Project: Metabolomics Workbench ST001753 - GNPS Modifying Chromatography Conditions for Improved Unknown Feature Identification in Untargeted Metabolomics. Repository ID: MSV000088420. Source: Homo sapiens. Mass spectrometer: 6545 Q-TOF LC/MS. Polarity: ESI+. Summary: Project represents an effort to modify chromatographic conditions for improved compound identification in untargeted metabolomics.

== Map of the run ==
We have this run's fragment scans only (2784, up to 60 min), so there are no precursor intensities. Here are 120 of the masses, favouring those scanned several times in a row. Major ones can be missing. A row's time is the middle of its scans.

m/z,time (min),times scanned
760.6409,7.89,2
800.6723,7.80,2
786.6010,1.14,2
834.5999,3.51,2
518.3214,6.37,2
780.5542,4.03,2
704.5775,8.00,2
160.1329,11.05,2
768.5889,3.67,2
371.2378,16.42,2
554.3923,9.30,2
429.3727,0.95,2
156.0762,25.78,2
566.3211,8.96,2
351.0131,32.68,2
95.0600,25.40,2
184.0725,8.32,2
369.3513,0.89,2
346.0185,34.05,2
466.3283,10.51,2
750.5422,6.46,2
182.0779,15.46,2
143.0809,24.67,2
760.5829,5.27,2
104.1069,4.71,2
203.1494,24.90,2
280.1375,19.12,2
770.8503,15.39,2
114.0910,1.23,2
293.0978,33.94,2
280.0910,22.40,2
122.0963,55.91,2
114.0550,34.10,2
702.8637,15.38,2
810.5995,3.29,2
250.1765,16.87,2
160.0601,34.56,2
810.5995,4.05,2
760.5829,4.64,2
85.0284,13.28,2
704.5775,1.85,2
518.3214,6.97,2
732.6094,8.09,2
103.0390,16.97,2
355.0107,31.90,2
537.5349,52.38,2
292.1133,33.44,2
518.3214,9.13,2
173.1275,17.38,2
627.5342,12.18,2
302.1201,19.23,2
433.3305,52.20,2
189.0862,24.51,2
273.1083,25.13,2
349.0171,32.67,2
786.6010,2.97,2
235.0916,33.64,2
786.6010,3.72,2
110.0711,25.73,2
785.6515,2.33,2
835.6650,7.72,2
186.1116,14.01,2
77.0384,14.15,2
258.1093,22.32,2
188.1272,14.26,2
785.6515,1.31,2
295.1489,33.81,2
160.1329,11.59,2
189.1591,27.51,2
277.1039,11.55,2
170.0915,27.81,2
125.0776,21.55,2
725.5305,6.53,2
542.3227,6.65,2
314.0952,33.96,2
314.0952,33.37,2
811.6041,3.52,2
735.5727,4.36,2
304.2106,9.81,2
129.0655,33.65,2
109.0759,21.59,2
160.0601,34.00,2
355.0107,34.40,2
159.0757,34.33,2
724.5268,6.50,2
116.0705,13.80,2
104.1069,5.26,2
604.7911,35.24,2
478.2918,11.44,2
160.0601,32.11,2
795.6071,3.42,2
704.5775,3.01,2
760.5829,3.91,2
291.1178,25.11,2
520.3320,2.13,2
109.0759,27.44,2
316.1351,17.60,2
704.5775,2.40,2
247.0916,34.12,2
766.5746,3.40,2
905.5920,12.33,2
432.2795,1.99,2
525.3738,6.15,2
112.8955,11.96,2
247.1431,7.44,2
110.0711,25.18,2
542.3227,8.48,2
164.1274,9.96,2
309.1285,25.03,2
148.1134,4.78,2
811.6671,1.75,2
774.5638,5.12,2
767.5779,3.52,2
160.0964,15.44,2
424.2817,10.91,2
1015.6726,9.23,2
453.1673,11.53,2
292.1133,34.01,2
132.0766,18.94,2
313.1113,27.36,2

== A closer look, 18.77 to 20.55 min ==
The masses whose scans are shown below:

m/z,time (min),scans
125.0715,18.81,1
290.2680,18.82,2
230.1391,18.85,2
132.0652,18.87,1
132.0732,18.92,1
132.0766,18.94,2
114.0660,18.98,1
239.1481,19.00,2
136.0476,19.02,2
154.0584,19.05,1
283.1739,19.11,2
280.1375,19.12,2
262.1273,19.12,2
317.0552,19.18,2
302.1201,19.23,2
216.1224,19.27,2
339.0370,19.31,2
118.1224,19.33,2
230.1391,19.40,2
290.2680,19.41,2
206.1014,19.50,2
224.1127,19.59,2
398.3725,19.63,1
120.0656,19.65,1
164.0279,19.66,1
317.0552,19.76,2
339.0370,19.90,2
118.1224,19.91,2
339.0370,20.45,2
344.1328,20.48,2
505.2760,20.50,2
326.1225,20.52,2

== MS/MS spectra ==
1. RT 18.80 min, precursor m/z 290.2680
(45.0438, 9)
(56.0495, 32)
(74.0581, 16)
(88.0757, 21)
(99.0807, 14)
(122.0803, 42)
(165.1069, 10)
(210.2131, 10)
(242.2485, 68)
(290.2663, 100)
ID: Tentatively N,N-bis(2-hydroxyethyl)dodecan-1-amine oxide, CCCCCCCCCCCC[N+]([O-])(CCO)CCO or a related isomer (C16H35NO3, [M+H]+). (p = 0.51). Class: Organonitrogen compounds.
Candidates for C16H35NO3 [M+H]+, with the chance of each:
N,N-bis(2-hydroxyethyl)dodecan-1-amine oxide, CCCCCCCCCCCC[N+]([O-])(CCO)CCO: 0.30
other: 0.70
Fragment ions:
56.0495 C3H6N+
88.0757 C4H10NO+
99.0807 C6H11O+
122.0803 C4H12NO3+
242.2485 C15H32NO+ (loss of CH4O2)
290.2663 C16H36NO3+ precursor

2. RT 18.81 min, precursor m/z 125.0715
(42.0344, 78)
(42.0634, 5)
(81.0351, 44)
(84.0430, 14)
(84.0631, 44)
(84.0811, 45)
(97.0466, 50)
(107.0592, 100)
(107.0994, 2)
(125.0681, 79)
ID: By mass alone: 42.0344 C2H4N+.

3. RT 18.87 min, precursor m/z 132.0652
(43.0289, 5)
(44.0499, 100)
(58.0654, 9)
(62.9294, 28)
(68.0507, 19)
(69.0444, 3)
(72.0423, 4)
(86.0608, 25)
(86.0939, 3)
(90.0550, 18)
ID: [M+H]+ of C5H9NO3; best candidate, uncertain: N-acetylalanine, CC(=O)NC(C)C(=O)O. (p = 0.60). Class: Carboxylic acids and derivatives.
Candidates for C5H9NO3 [M+H]+, with the chance of each:
N-acetylalanine, CC(=O)NC(C)C(=O)O: 0.60
other: 0.40
Fragment ions:
44.0499 C2H6N+ (loss of C3H4O3)
58.0654 C3H8N+ (loss of C2H2O3)
86.0608 C4H8NO+ (loss of CH2O2)
90.0550 C3H8NO2+ (loss of C2H2O)

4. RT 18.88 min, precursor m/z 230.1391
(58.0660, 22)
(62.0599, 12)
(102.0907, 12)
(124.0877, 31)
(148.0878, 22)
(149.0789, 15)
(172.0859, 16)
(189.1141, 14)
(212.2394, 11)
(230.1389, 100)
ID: Ion formula probably C12H16N5+. (p = 0.67).
Fragment ions:
58.0660 C3H8N+
124.0877 C6H10N3+
172.0859 C10H10N3+ (loss of C2H6N2)
189.1141 C10H13N4+ (loss of C2H3N)
230.1389 C12H16N5+ precursor

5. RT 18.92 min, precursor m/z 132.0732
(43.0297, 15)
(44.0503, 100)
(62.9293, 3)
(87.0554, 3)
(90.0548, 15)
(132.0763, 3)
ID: No confident match or formula.

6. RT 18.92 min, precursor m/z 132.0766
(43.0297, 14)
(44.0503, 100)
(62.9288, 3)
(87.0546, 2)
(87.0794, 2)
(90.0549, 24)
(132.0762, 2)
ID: Neutral formula C4H9N3O2 ([M+H]+); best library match Creatine, SMILES CN(CC(=O)O)C(=N)N. Class: Organic acids and derivatives / Carboxylic acids and derivatives.
Fragment ions:
44.0503 C2H6N+ (loss of C2H4N2O2)
87.0546 C3H7N2O+ (loss of CH3NO)
90.0549 C3H8NO2+ (loss of CH2N2)
132.0762 C4H10N3O2+ precursor

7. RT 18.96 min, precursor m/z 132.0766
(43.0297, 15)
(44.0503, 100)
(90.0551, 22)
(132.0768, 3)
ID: [M+H]+ of C4H9N3O2; probably Creatine, CN(CC(=O)O)C(=N)N or a near isomer. (p = 0.75). Class: Carboxylic acids and derivatives.
Candidates for C4H9N3O2 [M+H]+, with the chance of each:
Creatine, CN(CC(=O)O)C(=N)N: 0.46
other: 0.54
Fragment ions:
44.0503 C2H6N+ (loss of C2H4N2O2)
90.0551 C3H8NO2+ (loss of CH2N2)
132.0768 C4H10N3O2+ precursor

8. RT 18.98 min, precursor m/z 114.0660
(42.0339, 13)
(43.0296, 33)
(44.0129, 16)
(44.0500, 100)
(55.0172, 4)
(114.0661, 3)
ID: [M+H]+ of C4H7N3O; best candidate, uncertain: Creatinine, CN1CC(=O)NC1=N. (p = 0.70).
Candidates for C4H7N3O [M+H]+, with the chance of each:
Creatinine, CN1CC(=O)NC1=N: 0.70
other: 0.30
Fragment ions:
42.0339 C2H4N+ (loss of C2H4N2O)
44.0129 CH2NO+ (loss of C3H6N2)
44.0500 C2H6N+ (loss of C2H2N2O)
55.0172 C3H3O+ (loss of CH5N3)
114.0661 C4H8N3O+ precursor

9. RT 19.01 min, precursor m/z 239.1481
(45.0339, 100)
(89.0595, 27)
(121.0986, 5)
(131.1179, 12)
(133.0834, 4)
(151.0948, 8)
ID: [M+H]+ of C10H22O6; best candidate, uncertain: pentaethylene glycol, OCCOCCOCCOCCOCCO. (p = 0.65). Class: Organooxygen compounds.
Candidates for C10H22O6 [M+H]+, with the chance of each:
pentaethylene glycol, OCCOCCOCCOCCOCCO: 0.65
other: 0.35
Fragment ions:
45.0339 C2H5O+
89.0595 C4H9O2+

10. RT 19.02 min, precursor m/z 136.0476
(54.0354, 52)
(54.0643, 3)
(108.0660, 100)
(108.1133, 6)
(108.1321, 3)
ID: Elutes with scan 8, and together they fit one molecule, C4H7N3O, as [M+H]+ there and [M+Na]+ here. So this ion is probably C4H7N3NaO+.

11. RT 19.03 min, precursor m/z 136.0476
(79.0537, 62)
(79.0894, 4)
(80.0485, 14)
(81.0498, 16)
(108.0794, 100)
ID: Appears at about the same time as scan 8, and together they fit one molecule, C4H7N3O, as [M+H]+ there and [M+Na]+ here. The ion is then C4H7N3NaO+.

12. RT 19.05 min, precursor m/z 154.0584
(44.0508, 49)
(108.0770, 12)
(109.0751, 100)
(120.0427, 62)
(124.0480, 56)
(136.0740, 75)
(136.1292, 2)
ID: Ion formula C4H9N3NaO2+; adduct and structure open. Another ion of the same compound would help confirm this. Some main peaks are unassigned, so the spectrum may be mixed.

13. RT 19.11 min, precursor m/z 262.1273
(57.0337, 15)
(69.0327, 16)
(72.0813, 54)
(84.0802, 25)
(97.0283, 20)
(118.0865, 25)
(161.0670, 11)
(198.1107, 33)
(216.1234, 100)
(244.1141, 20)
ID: Ion formula C11H20NO6+; adduct and structure open. (p = 1.00). Class: Carboxylic acids and derivatives.
Fragment ions:
57.0337 C3H5O+
69.0327 C4H5O+
72.0813 C4H10N+
84.0802 C5H10N+
97.0283 C5H5O2+
118.0865 C5H12NO2+
216.1234 C10H18NO4+ (loss of CH2O2)

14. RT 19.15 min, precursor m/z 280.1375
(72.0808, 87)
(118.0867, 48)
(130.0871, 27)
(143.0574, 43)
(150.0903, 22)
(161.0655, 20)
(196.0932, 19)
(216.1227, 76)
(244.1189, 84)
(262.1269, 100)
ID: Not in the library, but it fragments like a known compound (CC(C)(C)C(N)C(=O)OCC(=O)C(O)C(O)C(O)CO) offset by -14.0157 = -CH2. 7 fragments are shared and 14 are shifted. Ion C11H22NO7+, neutral C11H21NO7. The scaffold is a hypothesis.
Fragment ions:
72.0808 C4H10N+
118.0867 C5H12NO2+
130.0871 C6H12NO2+
150.0903 C9H12NO+
216.1227 C10H18NO4+ (loss of CH2O2 + H2O)
244.1189 C11H18NO5+ (loss of 2 H2O)
262.1269 C11H20NO6+ (loss of H2O)

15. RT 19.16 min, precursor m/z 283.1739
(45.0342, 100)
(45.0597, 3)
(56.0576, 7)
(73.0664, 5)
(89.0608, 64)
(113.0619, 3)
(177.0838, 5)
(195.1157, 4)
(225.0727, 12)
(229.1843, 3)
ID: [M+H]+ of C12H26O7; best candidate, uncertain: Hexaethylene glycol, OCCOCCOCCOCCOCCOCCO. This spectrum alone may not be enough to confirm it. (p = 0.57).
Candidates for C12H26O7 [M+H]+, with the chance of each:
Hexaethylene glycol, OCCOCCOCCOCCOCCOCCO: 0.57
other: 0.43
Fragment ions:
45.0342 C2H5O+

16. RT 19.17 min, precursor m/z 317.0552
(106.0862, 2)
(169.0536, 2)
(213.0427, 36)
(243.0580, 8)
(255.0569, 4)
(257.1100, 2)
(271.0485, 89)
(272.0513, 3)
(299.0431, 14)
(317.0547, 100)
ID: Formula candidates: C10H13N4O6S+, score 0.08. Neutral losses: CH2O2 to 271.0485.

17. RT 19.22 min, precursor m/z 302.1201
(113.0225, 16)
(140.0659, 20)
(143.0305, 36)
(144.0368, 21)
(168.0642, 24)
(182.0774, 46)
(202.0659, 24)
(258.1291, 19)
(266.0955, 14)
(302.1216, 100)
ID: Ion formula probably C11H21NNaO7+. (p = 0.77).
Fragment ions:
113.0225 C5H5O3+
143.0305 C4H8NaO4+
168.0642 C8H10NO3+
182.0774 C7H13NNaO3+
258.1291 C10H21NNaO5+ (loss of CO2)
302.1216 C11H21NNaO7+ precursor

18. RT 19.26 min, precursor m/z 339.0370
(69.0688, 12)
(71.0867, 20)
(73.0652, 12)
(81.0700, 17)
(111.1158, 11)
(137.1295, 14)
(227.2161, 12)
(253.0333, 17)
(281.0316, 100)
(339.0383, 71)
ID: By mass alone: 111.1158 C8H15+, 81.0700 C6H9+, 73.0652 C4H9O+, 69.0688 C5H9+.

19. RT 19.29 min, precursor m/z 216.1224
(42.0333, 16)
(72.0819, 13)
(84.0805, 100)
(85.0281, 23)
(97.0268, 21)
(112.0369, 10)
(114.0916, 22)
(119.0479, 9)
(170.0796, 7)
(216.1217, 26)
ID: C10H18NO4+; most likely C10H17NO4 as [M+H]+. No structure assigned. (p = 0.81).
Fragment ions:
42.0333 C2H4N+
84.0805 C5H10N+
85.0281 C4H5O2+
114.0916 C6H12NO+
119.0479 C8H7O+
216.1217 C10H18NO4+ precursor

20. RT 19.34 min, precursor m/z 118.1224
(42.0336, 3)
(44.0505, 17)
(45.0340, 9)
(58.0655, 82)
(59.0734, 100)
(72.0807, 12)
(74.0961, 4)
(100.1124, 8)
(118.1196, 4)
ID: Likely N,N-Diethylethanolamine, CCN(CC)CCO (C6H15NO, [M+H]+). (p = 0.80). Class: Organonitrogen compounds.
Candidates for C6H15NO [M+H]+, with the chance of each:
N,N-Diethylethanolamine, CCN(CC)CCO: 0.80
other: 0.20
Fragment ions:
45.0340 C2H5O+ (loss of C4H11N)
58.0655 C3H8N+ (loss of C3H8O)
72.0807 C4H10N+ (loss of C2H6O)
100.1124 C6H14N+ (loss of H2O)

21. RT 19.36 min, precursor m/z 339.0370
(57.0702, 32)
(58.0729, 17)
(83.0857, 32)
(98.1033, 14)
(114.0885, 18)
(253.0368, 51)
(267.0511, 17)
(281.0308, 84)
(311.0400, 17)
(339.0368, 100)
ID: Neutral losses: C3H2O3 to 253.0368. By mass alone: 83.0857 C6H11+, 57.0702 C4H9+.

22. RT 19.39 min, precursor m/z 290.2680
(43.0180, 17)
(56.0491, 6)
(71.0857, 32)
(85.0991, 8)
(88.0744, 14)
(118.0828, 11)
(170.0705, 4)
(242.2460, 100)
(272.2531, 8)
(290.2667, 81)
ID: C16H36NO3+; most likely C16H35NO3 as [M+H]+. No structure assigned. (p = 0.77). Class: Organonitrogen compounds.
Fragment ions:
43.0180 C2H3O+
56.0491 C3H6N+
71.0857 C5H11+
88.0744 C4H10NO+
242.2460 C15H32NO+ (loss of CH4O2)
290.2667 C16H36NO3+ precursor

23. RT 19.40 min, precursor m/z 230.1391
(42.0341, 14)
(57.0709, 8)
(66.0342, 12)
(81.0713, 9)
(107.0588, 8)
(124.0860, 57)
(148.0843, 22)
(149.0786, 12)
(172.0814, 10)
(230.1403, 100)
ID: Ion formula probably C12H16N5+. This spectrum alone may not be enough to confirm it. (p = 0.79).
Fragment ions:
42.0341 C2H4N+
66.0342 C4H4N+
124.0860 C6H10N3+
230.1403 C12H16N5+ precursor

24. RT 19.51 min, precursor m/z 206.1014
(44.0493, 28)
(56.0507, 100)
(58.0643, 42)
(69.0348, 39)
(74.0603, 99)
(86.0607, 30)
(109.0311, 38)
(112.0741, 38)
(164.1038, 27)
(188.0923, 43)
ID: Ion formula C8H16NO5+; adduct and structure open. This scan alone may not settle the call.

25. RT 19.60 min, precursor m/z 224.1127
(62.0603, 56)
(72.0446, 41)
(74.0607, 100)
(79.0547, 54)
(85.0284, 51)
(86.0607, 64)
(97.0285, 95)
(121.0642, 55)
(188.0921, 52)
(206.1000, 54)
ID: C8H18NO6+; most likely C8H17NO6 as [M+H]+. No structure assigned. (p = 1.00). Class: Organooxygen compounds.
Candidates for C8H17NO6 [M+H]+, with the chance of each:
2-aminoethyl beta-glucoside, NCCOC1OC(CO)C(O)C(O)C1O: 0.09
4-(2-aminoethoxy)-6-(hydroxymethyl)oxane-2,3,5-triol, NCCOC1C(O)C(O)OC(CO)C1O: 0.05
2-(2-hydroxyethylamino)-6-(hydroxymethyl)oxane-3,4,5-triol, OCCNC1OC(CO)C(O)C(O)C1O: 0.04
OCCNCC1(O)OCC(O)C(O)C1O (in silico): 0.04
OCCNCC1(O)OC(CO)C(O)C1O (in silico): 0.03
other: 0.75
Fragment ions:
62.0603 C2H8NO+
72.0446 C3H6NO+
74.0607 C3H8NO+
79.0547 C6H7+
85.0284 C4H5O2+
86.0607 C4H8NO+
97.0285 C5H5O2+
188.0921 C8H14NO4+ (loss of 2 H2O)

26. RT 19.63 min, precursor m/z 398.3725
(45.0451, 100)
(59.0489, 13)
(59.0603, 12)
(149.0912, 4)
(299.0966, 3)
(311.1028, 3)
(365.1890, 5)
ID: Formula candidates: C23H48N3O2+, score 0.43. By mass alone: 59.0603 C2H7N2+, 59.0489 C3H7O+.

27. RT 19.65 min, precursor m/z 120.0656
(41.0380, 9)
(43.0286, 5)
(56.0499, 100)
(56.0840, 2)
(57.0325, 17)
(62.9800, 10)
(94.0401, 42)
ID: C4H10NO3+; most likely C4H9NO3 as [M+H]+. No structure assigned. (p = 1.00). Class: Carboxylic acids and derivatives.
Candidates for C4H9NO3 [M+H]+, with the chance of each:
threonine, CC(O)C(N)C(=O)O: 0.38
3-amino-3-hydroxy-2-methylpropanoic acid, CC(C(=O)O)C(N)O: 0.06
2-hydroxy-4-aminobutanoate, NCCC(O)C(=O)O: 0.04
Homoserine, NC(CCO)C(=O)O: 0.04
other: 0.48
Fragment ions:
41.0380 C3H5+ (loss of CH5NO3)
56.0499 C3H6N+ (loss of CH2O2 + H2O)
57.0325 C3H5O+ (loss of CH5NO2)

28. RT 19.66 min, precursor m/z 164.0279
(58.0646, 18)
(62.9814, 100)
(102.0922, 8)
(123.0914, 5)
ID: Elutes with scan 27, and the two masses fit one molecule, C4H9NO3, as [M+H]+ there and [M+2Na-H]+ here. Going by this scan only: Not annotated.

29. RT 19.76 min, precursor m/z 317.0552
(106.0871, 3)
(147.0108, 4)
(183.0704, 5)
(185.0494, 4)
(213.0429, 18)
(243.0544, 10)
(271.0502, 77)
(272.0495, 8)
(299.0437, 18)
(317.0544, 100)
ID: Formula candidates: C13H14N2NaO4S+, score 0.09. Neutral losses: H2O to 299.0437, CH2O2 to 271.0502, C2H2O3 to 243.0544.

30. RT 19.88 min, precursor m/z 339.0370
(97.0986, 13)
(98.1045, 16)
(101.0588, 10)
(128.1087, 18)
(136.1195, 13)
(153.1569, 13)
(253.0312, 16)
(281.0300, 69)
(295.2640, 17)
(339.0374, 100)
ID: No annotation.

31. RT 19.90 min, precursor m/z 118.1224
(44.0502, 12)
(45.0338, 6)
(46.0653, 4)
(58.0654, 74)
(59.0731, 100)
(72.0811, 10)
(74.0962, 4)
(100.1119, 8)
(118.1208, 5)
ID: Likely N,N-Diethylethanolamine, CCN(CC)CCO (C6H15NO, [M+H]+). (p = 0.80). Class: Organonitrogen compounds.
Candidates for C6H15NO [M+H]+, with the chance of each:
N,N-Diethylethanolamine, CCN(CC)CCO: 0.80
other: 0.20
Fragment ions:
44.0502 C2H6N+ (loss of C4H10O)
45.0338 C2H5O+ (loss of C4H11N)
58.0654 C3H8N+ (loss of C3H8O)
72.0811 C4H10N+ (loss of C2H6O)
74.0962 C4H12N+ (loss of C2H4O)
100.1119 C6H14N+ (loss of H2O)

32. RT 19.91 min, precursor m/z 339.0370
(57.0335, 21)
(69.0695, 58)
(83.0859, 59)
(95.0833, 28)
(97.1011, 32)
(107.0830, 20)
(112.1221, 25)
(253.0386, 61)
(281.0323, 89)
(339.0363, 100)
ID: By mass alone: 97.1011 C7H13+, 83.0859 C6H11+, 69.0695 C5H9+, 57.0335 C3H5O+.

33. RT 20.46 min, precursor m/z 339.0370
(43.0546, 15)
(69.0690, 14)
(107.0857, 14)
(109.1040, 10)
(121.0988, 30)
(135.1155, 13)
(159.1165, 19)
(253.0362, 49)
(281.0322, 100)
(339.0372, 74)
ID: Neutral losses: C3H2O3 to 253.0362. By mass alone: 107.0857 C8H11+, 69.0690 C5H9+, 43.0546 C3H7+.

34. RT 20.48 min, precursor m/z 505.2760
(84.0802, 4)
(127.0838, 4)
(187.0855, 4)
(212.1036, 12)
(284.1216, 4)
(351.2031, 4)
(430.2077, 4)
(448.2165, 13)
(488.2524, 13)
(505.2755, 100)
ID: Ion formula probably C24H37N6O6+. (p = 0.54).
Fragment ions:
84.0802 C5H10N+
187.0855 C11H11N2O+
284.1216 C10H16N6O4+•
351.2031 C17H27N4O4+
430.2077 C21H28N5O5+ (loss of C3H9NO)
448.2165 C21H30N5O6+ (loss of C3H7N)
488.2524 C24H34N5O6+ (loss of NH3)
505.2755 C24H37N6O6+ precursor

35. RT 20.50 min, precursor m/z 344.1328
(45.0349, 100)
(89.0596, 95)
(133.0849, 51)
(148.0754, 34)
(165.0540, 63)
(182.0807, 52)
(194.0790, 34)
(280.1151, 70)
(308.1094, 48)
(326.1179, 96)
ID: Ion formula C15H22NO8+; adduct and structure open. (p = 1.00). Class: Carboxylic acids and derivatives.
Fragment ions:
89.0596 C4H9O2+
133.0849 C6H13O3+
148.0754 C9H10NO+
165.0540 C9H9O3+
182.0807 C9H12NO3+

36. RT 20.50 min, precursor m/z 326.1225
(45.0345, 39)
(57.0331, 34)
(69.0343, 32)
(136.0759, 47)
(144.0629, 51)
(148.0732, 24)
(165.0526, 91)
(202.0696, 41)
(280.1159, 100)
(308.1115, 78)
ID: C15H20NO7+; most likely C15H19NO7 as [M+H]+. No structure assigned. (p = 0.91). Class: Carboxylic acids and derivatives.
Candidates, with the chance of each:
O=C(O)CCCC(NC(Cc1ccc(O)cc1)C(=O)O)C(=O)O as [M+H]+: 0.18
N-Fructosyl tyrosine, O=C(O)C(Cc1ccc(O)cc1)NCC1(O)OC(CO)C(O)C1O as [M+H-H2O]+: 0.12
O=C(O)C(Cc1ccc(O)cc1)NCC(=O)C(O)C(O)C(O)CO as [M+H-H2O]+: 0.06
N-(1-deoxy-fructopyranos-1-yl)-tyrosine betaine, O=C(O)C(Cc1ccc(O)cc1)NCC1(O)OCC(O)C(O)C1O as [M+H-H2O]+: 0.04
other: 0.60
Fragment ions:
57.0331 C3H5O+
69.0343 C4H5O+
136.0759 C8H10NO+
202.0696 C8H12NO5+
280.1159 C14H18NO5+ (loss of CH2O2)
308.1115 C15H18NO6+ (loss of H2O)

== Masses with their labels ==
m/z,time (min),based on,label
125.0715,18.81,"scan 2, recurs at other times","unknown (perhaps background, or a peak's tail)"
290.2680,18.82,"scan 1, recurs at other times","tentatively N,N-bis(2-hydroxyethyl)dodecan-1-amine oxide or an isomer, C16H35NO3 [M+H]+, usually a lab contaminant (perhaps background, or a peak's tail)"
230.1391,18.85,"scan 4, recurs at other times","tentatively C12H16N5+ (perhaps background, or a peak's tail)"
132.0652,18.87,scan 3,"tentatively N-acetylalanine, C5H9NO3 [M+H]+"
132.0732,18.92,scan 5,unknown
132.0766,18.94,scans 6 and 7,"putatively Creatine, C4H9N3O2 [M+H]+"
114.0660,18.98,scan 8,"tentatively Creatinine, C4H7N3O [M+H]+"
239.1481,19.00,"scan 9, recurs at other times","tentatively pentaethylene glycol, C10H22O6 [M+H]+, usually a lab contaminant (perhaps background, or a peak's tail)"
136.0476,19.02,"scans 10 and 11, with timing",probably [M+Na]+ of the molecule that gives 114.0660 (tentatively Creatinine)
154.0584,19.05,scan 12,probably C4H9N3NaO2+ (the spectrum may be mixed)
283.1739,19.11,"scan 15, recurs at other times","tentatively Hexaethylene glycol, C12H26O7 [M+H]+, usually a lab contaminant (perhaps background, or a peak's tail)"
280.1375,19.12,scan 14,C11H22NO7+
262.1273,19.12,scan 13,C11H20NO6+
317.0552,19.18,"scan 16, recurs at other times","unknown (perhaps background, or a peak's tail)"
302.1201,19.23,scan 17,tentatively C11H21NNaO7+
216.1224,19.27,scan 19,probably C10H17NO4 [M+H]+
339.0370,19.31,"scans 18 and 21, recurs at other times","unknown (perhaps background, or a peak's tail)"
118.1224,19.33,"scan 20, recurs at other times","likely N,N-Diethylethanolamine, C6H15NO [M+H]+, usually a lab contaminant (perhaps background, or a peak's tail)"
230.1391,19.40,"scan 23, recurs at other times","tentatively C12H16N5+ (perhaps background, or a peak's tail)"
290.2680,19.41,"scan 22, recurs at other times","probably C16H35NO3 [M+H]+ (perhaps background, or a peak's tail)"
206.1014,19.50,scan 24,probably C8H16NO5+
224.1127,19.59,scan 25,probably C8H17NO6 [M+H]+
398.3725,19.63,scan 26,unknown
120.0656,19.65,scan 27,probably C4H9NO3 [M+H]+
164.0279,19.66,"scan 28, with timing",probably [M+2Na-H]+ of the molecule that gives 120.0656 (C4H9NO3)
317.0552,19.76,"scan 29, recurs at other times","unknown (perhaps background, or a peak's tail)"
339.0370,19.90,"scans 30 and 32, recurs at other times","unknown (perhaps background, or a peak's tail)"
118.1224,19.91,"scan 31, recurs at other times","likely N,N-Diethylethanolamine, C6H15NO [M+H]+, usually a lab contaminant (perhaps background, or a peak's tail)"
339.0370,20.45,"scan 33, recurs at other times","unknown (perhaps background, or a peak's tail)"
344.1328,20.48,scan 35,C15H22NO8+
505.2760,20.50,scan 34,tentatively C24H37N6O6+
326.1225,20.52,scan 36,probably C15H19NO7 [M+H]+

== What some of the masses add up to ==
- At 18.98 min, 2 masses probably come from one molecule, tentatively Creatinine (C4H7N3O): 114.0660 [M+H]+ and 136.0476 [M+Na]+.
- At 19.65 min, 2 masses probably come from one molecule, C4H9NO3: 120.0656 [M+H]+ and 164.0279 [M+2Na-H]+.